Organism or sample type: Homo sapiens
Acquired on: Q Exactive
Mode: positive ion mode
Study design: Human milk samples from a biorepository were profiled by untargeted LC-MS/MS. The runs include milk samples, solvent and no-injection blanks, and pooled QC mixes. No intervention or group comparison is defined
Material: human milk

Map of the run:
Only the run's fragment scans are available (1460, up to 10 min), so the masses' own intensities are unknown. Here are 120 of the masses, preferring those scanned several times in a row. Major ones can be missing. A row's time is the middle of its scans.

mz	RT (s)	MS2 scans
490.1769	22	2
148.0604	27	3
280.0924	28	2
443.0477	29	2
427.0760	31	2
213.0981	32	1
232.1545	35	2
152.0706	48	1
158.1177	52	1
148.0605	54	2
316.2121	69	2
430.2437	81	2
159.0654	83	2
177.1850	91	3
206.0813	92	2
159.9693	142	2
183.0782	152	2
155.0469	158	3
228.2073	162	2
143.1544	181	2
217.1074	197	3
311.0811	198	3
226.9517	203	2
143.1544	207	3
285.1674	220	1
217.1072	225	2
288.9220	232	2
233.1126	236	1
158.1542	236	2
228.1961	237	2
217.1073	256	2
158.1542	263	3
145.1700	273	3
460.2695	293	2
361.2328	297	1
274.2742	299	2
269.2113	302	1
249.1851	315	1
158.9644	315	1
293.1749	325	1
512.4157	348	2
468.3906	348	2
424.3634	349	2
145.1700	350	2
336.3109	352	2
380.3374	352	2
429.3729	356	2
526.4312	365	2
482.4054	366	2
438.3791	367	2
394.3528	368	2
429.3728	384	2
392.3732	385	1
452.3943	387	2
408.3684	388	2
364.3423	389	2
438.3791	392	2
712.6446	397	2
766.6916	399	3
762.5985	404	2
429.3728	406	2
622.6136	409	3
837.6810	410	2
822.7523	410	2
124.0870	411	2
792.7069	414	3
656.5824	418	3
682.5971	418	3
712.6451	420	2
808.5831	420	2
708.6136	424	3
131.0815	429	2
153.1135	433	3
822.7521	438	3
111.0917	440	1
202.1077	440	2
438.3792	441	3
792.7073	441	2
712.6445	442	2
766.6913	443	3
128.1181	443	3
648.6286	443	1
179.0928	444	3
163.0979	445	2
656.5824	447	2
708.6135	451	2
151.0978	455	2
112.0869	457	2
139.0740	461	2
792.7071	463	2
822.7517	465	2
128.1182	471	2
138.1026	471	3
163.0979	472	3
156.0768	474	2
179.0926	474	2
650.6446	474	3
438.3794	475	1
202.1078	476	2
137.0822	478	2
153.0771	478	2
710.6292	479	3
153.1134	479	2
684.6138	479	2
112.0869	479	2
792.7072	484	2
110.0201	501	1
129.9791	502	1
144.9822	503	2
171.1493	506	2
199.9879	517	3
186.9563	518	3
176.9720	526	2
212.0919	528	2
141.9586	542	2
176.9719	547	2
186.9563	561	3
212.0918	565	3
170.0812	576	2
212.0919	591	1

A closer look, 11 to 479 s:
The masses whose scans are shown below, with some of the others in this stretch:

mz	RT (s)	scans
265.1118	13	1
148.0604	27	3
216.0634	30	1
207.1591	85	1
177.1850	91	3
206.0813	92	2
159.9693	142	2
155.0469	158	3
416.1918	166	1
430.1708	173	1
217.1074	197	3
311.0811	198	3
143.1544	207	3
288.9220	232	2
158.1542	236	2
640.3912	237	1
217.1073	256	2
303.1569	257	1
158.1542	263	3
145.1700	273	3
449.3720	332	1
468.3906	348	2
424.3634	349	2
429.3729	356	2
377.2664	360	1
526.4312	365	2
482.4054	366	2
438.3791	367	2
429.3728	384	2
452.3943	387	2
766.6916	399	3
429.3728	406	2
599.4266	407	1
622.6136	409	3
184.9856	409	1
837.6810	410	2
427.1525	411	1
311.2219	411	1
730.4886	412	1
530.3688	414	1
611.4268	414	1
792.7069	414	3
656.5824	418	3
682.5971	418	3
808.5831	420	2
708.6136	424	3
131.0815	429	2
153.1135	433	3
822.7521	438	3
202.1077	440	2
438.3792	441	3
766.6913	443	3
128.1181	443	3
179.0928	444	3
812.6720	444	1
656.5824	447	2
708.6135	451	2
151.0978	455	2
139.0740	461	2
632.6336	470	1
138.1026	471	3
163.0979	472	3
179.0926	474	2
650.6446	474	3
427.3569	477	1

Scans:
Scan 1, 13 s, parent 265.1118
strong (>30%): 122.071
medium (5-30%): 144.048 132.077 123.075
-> Ion formula C12H17N4OS+; adduct and structure open. Confidence 1.00. Class: Diazines.
Assigned peaks:
- 144.048 C6H10NOS+
- 122.071 C6H8N3+

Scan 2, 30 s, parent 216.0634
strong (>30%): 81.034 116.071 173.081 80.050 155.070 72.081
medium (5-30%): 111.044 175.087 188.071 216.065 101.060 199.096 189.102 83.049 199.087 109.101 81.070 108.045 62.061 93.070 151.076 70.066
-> Ion formula C10H11NNaO3+; adduct and structure open. This ion alone may not settle the call. Confidence 0.93.
Assigned peaks:
- 216.065 C10H11NNaO3+ precursor
- 151.076 C9H11O2+
- 111.044 C6H7O2+
- 108.045 C6H6NO+
- 101.060 C5H9O2+
- 93.070 C7H9+
- 83.049 C5H7O+
- 81.070 C6H9+
- 81.034 C5H5O+
- 80.050 C5H6N+
- 70.066 C4H8N+
- 62.061 C2H8NO+

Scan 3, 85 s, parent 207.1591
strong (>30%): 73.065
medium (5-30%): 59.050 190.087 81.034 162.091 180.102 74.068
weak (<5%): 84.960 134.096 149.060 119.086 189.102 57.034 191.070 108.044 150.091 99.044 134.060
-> Ion formula probably C10H23O4+. This ion alone may not settle the call. Confidence 0.86.
Assigned peaks:
- 119.086 C9H11+
- 81.034 C5H5O+
- 73.065 C4H9O+
- 59.050 C3H7O+

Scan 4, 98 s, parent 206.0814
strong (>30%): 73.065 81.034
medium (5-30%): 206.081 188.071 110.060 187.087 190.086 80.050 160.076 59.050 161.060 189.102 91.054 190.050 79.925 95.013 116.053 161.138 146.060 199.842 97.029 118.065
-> Ion formula C11H12NO3+; adduct and structure open.

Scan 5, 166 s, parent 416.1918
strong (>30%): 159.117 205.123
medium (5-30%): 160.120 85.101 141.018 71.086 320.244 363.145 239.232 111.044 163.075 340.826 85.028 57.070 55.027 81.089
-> C19H30NO9+; most likely C19H26O9 as [M+NH4]+. No structure assigned. Confidence 0.94.
Assigned peaks:
- 363.145 C19H23O7+
- 205.123 C13H17O2+
- 163.075 C10H11O2+
- 159.117 C12H15+
- 141.018 C6H5O4+
- 111.044 C6H7O2+
- 85.101 C6H13+
- 85.028 C4H5O2+
- 71.086 C5H11+
- 57.070 C4H9+

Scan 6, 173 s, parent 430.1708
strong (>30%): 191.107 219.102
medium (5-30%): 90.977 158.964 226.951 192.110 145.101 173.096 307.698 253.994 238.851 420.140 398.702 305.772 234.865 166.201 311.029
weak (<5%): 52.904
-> C19H28NO10+; most likely C19H24O10 as [M+NH4]+. No structure assigned. Confidence 0.95.
Assigned peaks:
- 219.102 C13H15O3+
- 191.107 C12H15O2+
- 173.096 C12H13O+
- 145.101 C11H13+

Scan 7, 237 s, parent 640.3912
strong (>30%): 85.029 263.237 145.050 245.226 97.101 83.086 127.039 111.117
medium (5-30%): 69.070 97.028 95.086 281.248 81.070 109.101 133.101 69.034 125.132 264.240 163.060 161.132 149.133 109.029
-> C30H58NO13+; most likely C30H54O13 as [M+NH4]+. No structure assigned. Confidence 0.94.
Assigned peaks:
- 281.248 C18H33O2+
- 263.237 C18H31O+
- 245.226 C18H29+
- 163.060 C6H11O5+
- 161.132 C12H17+
- 149.133 C11H17+
- 145.050 C6H9O4+
- 133.101 C10H13+
- 127.039 C6H7O3+
- 125.132 C9H17+
- 111.117 C8H15+
- 109.101 C8H13+
- 109.029 C6H5O2+
- 97.101 C7H13+
- 97.028 C5H5O2+
- 95.086 C7H11+
- 85.029 C4H5O2+
- 83.086 C6H11+
- 81.070 C6H9+
- 69.070 C5H9+
- 69.034 C4H5O+
Structure candidates for C30H54O13 [M+NH4]+, most likely first:
- 28% 17-hydroxyoctadec-9-enoic acid 17-O-sophoroside, CC(CCCCCCC=CCCCCCCCC(=O)O)OC1OC(CO)C(O)C(O)C1OC1OC(CO)C(O)C(O)C1O
- 4% CCCCCCCCC=CCCCCC(CCC(=O)O)OCC1OC(OC2(CO)OC(CO)C(O)C2O)C(O)C(O)C1O
- 68% other

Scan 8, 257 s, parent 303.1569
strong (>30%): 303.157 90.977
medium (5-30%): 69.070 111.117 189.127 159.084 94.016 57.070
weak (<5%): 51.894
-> Fragments with one fitting formula: 111.117 C8H15+, 69.070 C5H9+, 57.070 C4H9+. No confident formula. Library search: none.

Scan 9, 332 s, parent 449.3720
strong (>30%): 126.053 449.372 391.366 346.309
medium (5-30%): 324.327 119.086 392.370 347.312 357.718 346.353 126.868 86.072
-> [M+Na]+ of C25H50N2O3; a weak lead is carboxymethyl-dimethyl-[3-(octadecanoylamino)propyl]azanium, CCCCCCCCCCCCCCCCCC(=O)NCCC[N+](C)(C)CC(=O)[O-] or something close to it. Confidence 0.56.
Assigned peaks:
- 449.372 C25H50N2NaO3+ precursor
- 391.366 C23H48N2NaO+
- 346.309 C21H41NNaO+
- 324.327 C21H42NO+
- 126.053 C4H9NNaO2+
- 119.086 C9H11+

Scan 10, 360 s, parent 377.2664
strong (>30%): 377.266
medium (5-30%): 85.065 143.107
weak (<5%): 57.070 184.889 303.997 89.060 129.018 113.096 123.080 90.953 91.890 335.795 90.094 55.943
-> [M+Na]+ of MG 18:2, C21H38O4. This ion alone may not settle the call. Confidence 0.93.
Assigned peaks:
- 377.266 C21H38NaO4+ precursor
- 143.107 C8H15O2+
- 129.018 C5H5O4+
- 123.080 C8H11O+
- 113.096 C7H13O+
- 85.065 C5H9O+
- 57.070 C4H9+

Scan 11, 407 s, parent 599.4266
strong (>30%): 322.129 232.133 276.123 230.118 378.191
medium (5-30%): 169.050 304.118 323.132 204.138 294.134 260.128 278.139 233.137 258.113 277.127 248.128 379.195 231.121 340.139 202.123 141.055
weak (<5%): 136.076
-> Ion formula probably C32H59N2O8+. This ion alone may not settle the call. Confidence 0.54.
Assigned peaks:
- 322.129 C16H20NO6+
- 304.118 C16H18NO5+
- 294.134 C15H20NO5+
- 278.139 C15H20NO4+
- 276.123 C15H18NO4+
- 260.128 C15H18NO3+
- 258.113 C15H16NO3+
- 248.128 C14H18NO3+
- 232.133 C14H18NO2+
- 230.118 C14H16NO2+
- 204.138 C13H18NO+
- 202.123 C13H16NO+
- 169.050 C8H9O4+
- 141.055 C7H9O3+
- 136.076 C8H10NO+

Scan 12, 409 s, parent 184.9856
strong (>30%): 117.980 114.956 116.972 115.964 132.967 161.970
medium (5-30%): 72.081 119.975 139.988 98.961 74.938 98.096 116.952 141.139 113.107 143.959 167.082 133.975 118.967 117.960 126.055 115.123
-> Likely inorganic or metal-containing ion. A better scan would help confirm this. Confidence 0.78.

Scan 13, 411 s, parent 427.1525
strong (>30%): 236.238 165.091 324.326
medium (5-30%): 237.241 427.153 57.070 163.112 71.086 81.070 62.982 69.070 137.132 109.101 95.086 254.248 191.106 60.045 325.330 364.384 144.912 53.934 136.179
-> Fragments with one fitting formula: 165.091 C10H13O2+, 163.112 C11H15O+, 137.132 C10H17+, 109.101 C8H13+, 95.086 C7H11+, 81.070 C6H9+, 71.086 C5H11+, 69.070 C5H9+. No confident formula. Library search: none.

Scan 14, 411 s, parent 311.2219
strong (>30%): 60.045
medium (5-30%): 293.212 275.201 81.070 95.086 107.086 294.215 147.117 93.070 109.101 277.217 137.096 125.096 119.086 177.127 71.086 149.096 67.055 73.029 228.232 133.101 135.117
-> Ion formula C18H31O4+; adduct and structure open. Some main peaks are unassigned, so the spectrum may be mixed.

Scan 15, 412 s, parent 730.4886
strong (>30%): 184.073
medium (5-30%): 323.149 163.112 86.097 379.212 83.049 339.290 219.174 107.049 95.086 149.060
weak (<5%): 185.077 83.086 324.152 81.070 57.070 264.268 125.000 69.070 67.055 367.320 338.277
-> Tentative formulas, best first: C42H68NO9+ 0.71. Top candidate: [M+H]+ of C42H67NO9. If C42H68NO9+: fragment formulas: 379.212 C21H31O6+, 339.290 C21H39O3+, 323.149 C17H23O6+, 264.268 C18H34N+, 219.174 C15H23O+, 163.112 C11H15O+, 149.060 C9H9O2+, 107.049 C7H7O+, 95.086 C7H11+, 86.097 C5H12N+, 83.086 C6H11+, 83.049 C5H7O+, 81.070 C6H9+, 57.070 C4H9+. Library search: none.

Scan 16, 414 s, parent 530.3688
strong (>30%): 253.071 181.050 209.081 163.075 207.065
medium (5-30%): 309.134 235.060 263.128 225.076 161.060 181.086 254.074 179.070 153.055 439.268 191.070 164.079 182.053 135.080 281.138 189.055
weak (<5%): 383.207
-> C28H52NO8+; most likely C28H48O8 as [M+NH4]+. No structure assigned. Confidence 0.87.
Assigned peaks:
- 281.138 C15H21O5+
- 263.128 C15H19O4+
- 253.071 C12H13O6+
- 235.060 C12H11O5+
- 225.076 C11H13O5+
- 209.081 C11H13O4+
- 207.065 C11H11O4+
- 191.070 C11H11O3+
- 189.055 C11H9O3+
- 181.086 C10H13O3+
- 181.050 C9H9O4+
- 179.070 C10H11O3+
- 163.075 C10H11O2+
- 161.060 C10H9O2+
- 153.055 C8H9O3+
- 135.080 C9H11O+

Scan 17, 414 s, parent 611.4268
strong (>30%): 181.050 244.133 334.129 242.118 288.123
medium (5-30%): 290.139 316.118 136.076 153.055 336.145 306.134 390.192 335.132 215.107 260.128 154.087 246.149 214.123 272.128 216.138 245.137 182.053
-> Fragments with one fitting formula: 154.087 C8H12NO2+, 153.055 C8H9O3+, 136.076 C8H10NO+. No confident formula. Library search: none.

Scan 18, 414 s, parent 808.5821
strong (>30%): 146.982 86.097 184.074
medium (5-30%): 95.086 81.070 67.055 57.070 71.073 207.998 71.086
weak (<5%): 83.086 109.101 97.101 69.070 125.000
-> Ion formula probably C44H84NNaO8P+. Confidence 0.52.
Assigned peaks:
- 207.998 C3H8NNaO6P+
- 146.982 C2H5NaO4P+
- 109.101 C8H13+
- 97.101 C7H13+
- 95.086 C7H11+
- 86.097 C5H12N+
- 83.086 C6H11+
- 81.070 C6H9+
- 71.086 C5H11+
- 69.070 C5H9+
- 67.055 C5H7+
- 57.070 C4H9+

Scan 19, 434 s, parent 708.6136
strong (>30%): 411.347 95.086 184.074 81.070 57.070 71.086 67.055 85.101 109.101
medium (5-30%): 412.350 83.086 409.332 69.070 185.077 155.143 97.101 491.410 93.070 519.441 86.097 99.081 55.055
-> Formula only (level 4): ion C43H82NO6+; adduct uncertain.
Assigned peaks:
- 519.441 C33H59O4+
- 491.410 C31H55O4+
- 411.347 C25H47O4+
- 409.332 C25H45O4+
- 155.143 C10H19O+
- 109.101 C8H13+
- 99.081 C6H11O+
- 97.101 C7H13+
- 95.086 C7H11+
- 93.070 C7H9+
- 85.101 C6H13+
- 83.086 C6H11+
- 81.070 C6H9+
- 71.086 C5H11+
- 69.070 C5H9+
- 67.055 C5H7+
- 57.070 C4H9+
- 55.055 C4H7+

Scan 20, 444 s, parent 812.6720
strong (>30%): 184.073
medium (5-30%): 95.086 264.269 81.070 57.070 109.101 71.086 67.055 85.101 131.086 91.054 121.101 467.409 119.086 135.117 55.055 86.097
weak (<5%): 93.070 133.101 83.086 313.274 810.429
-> Fragments with one fitting formula: 135.117 C10H15+, 131.086 C10H11+, 121.101 C9H13+, 119.086 C9H11+, 109.101 C8H13+, 95.086 C7H11+, 91.054 C7H7+, 86.097 C5H12N+, 85.101 C6H13+, 81.070 C6H9+, 71.086 C5H11+, 67.055 C5H7+, 57.070 C4H9+. No confident formula. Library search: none.

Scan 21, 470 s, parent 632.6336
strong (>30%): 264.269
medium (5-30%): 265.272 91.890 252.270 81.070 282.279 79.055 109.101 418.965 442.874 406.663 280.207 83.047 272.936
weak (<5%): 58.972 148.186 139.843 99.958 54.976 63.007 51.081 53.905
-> Level 3: Cer 18:1;O2/24:0 | C42H83NO3 | [M+H-H2O]+.
Assigned peaks:
- 282.279 C18H36NO+
- 264.269 C18H34N+
- 252.270 C17H34N+
- 109.101 C8H13+
- 81.070 C6H9+
- 79.055 C6H7+

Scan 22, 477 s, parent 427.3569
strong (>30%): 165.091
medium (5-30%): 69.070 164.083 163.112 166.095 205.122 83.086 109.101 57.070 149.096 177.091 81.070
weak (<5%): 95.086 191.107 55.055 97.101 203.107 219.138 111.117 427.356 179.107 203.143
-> C29H47O2+; most likely C29H46O2 as [M+H]+. No structure assigned. Confidence 0.83. Class: Prenol lipids.
Assigned peaks:
- 427.356 C29H47O2+ precursor
- 205.122 C13H17O2+
- 191.107 C12H15O2+
- 177.091 C11H13O2+
- 165.091 C10H13O2+
- 164.083 C10H12O2+•
- 163.112 C11H15O+
- 149.096 C10H13O+
- 109.101 C8H13+
- 97.101 C7H13+
- 95.086 C7H11+
- 83.086 C6H11+
- 81.070 C6H9+
- 69.070 C5H9+
- 57.070 C4H9+
- 55.055 C4H7+
Structure candidates for C29H46O2 [M+H]+, most likely first:
- 49% CC(C)=CCCC(C)=CCCC(C)CCCC1(C)CCc2c(C)c(O)c(C)c(C)c2O1
- 51% other

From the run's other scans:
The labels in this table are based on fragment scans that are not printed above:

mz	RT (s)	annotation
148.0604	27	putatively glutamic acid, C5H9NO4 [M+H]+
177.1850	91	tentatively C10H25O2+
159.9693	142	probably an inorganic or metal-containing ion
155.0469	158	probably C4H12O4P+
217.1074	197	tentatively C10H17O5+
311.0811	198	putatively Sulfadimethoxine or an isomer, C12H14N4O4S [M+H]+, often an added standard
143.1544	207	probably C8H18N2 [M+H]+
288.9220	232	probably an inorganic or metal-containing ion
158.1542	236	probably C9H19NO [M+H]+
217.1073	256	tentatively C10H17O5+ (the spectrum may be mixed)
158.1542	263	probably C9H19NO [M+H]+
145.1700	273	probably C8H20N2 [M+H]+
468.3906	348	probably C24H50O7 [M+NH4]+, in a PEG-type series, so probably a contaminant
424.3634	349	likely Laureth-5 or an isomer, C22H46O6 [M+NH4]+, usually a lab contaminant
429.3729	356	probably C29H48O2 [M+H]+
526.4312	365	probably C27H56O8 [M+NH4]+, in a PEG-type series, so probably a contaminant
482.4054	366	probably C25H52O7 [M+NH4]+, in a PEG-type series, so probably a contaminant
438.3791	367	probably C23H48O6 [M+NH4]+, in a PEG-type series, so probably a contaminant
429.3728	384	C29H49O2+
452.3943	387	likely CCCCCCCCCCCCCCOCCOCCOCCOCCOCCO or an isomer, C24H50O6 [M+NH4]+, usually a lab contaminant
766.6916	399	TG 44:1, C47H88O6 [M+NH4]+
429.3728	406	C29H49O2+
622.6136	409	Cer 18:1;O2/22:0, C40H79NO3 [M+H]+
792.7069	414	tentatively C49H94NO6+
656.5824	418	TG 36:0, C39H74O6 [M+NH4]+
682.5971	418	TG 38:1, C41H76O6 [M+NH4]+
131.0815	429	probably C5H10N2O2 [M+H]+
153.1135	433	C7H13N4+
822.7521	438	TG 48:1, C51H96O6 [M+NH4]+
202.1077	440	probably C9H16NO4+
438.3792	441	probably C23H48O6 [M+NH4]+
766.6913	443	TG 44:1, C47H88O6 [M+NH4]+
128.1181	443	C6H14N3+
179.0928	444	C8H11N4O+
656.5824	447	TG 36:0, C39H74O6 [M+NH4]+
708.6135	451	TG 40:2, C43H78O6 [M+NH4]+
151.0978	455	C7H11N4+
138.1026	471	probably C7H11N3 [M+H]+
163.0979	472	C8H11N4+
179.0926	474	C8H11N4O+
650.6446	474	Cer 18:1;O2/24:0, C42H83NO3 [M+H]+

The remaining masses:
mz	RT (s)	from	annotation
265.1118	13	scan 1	C12H17N4OS+
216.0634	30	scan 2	probably C10H11NNaO3+
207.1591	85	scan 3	tentatively C10H23O4+
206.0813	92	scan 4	probably C11H12NO3+
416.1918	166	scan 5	probably C19H26O9 [M+NH4]+
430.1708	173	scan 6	probably C19H24O10 [M+NH4]+
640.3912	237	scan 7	probably C30H54O13 [M+NH4]+
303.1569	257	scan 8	unknown
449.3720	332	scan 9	tentatively carboxymethyl-dimethyl-[3-(octadecanoylamino)propyl]azanium or an isomer, C25H50N2O3 [M+Na]+, usually a lab contaminant
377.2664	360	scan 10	likely MG 18:2, C21H38O4 [M+Na]+
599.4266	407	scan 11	tentatively C32H59N2O8+
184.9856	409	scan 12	probably an inorganic or metal-containing ion
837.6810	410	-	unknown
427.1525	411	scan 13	unknown
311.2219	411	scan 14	probably C18H31O4+ (the spectrum may be mixed)
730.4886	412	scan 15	unknown
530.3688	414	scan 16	probably C28H48O8 [M+NH4]+
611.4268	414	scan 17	unknown
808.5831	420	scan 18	tentatively C44H84NNaO8P+
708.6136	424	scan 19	C43H82NO6+
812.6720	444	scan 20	unknown
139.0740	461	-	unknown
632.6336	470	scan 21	Cer 18:1;O2/24:0, C42H83NO3 [M+H-H2O]+
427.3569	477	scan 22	probably C29H46O2 [M+H]+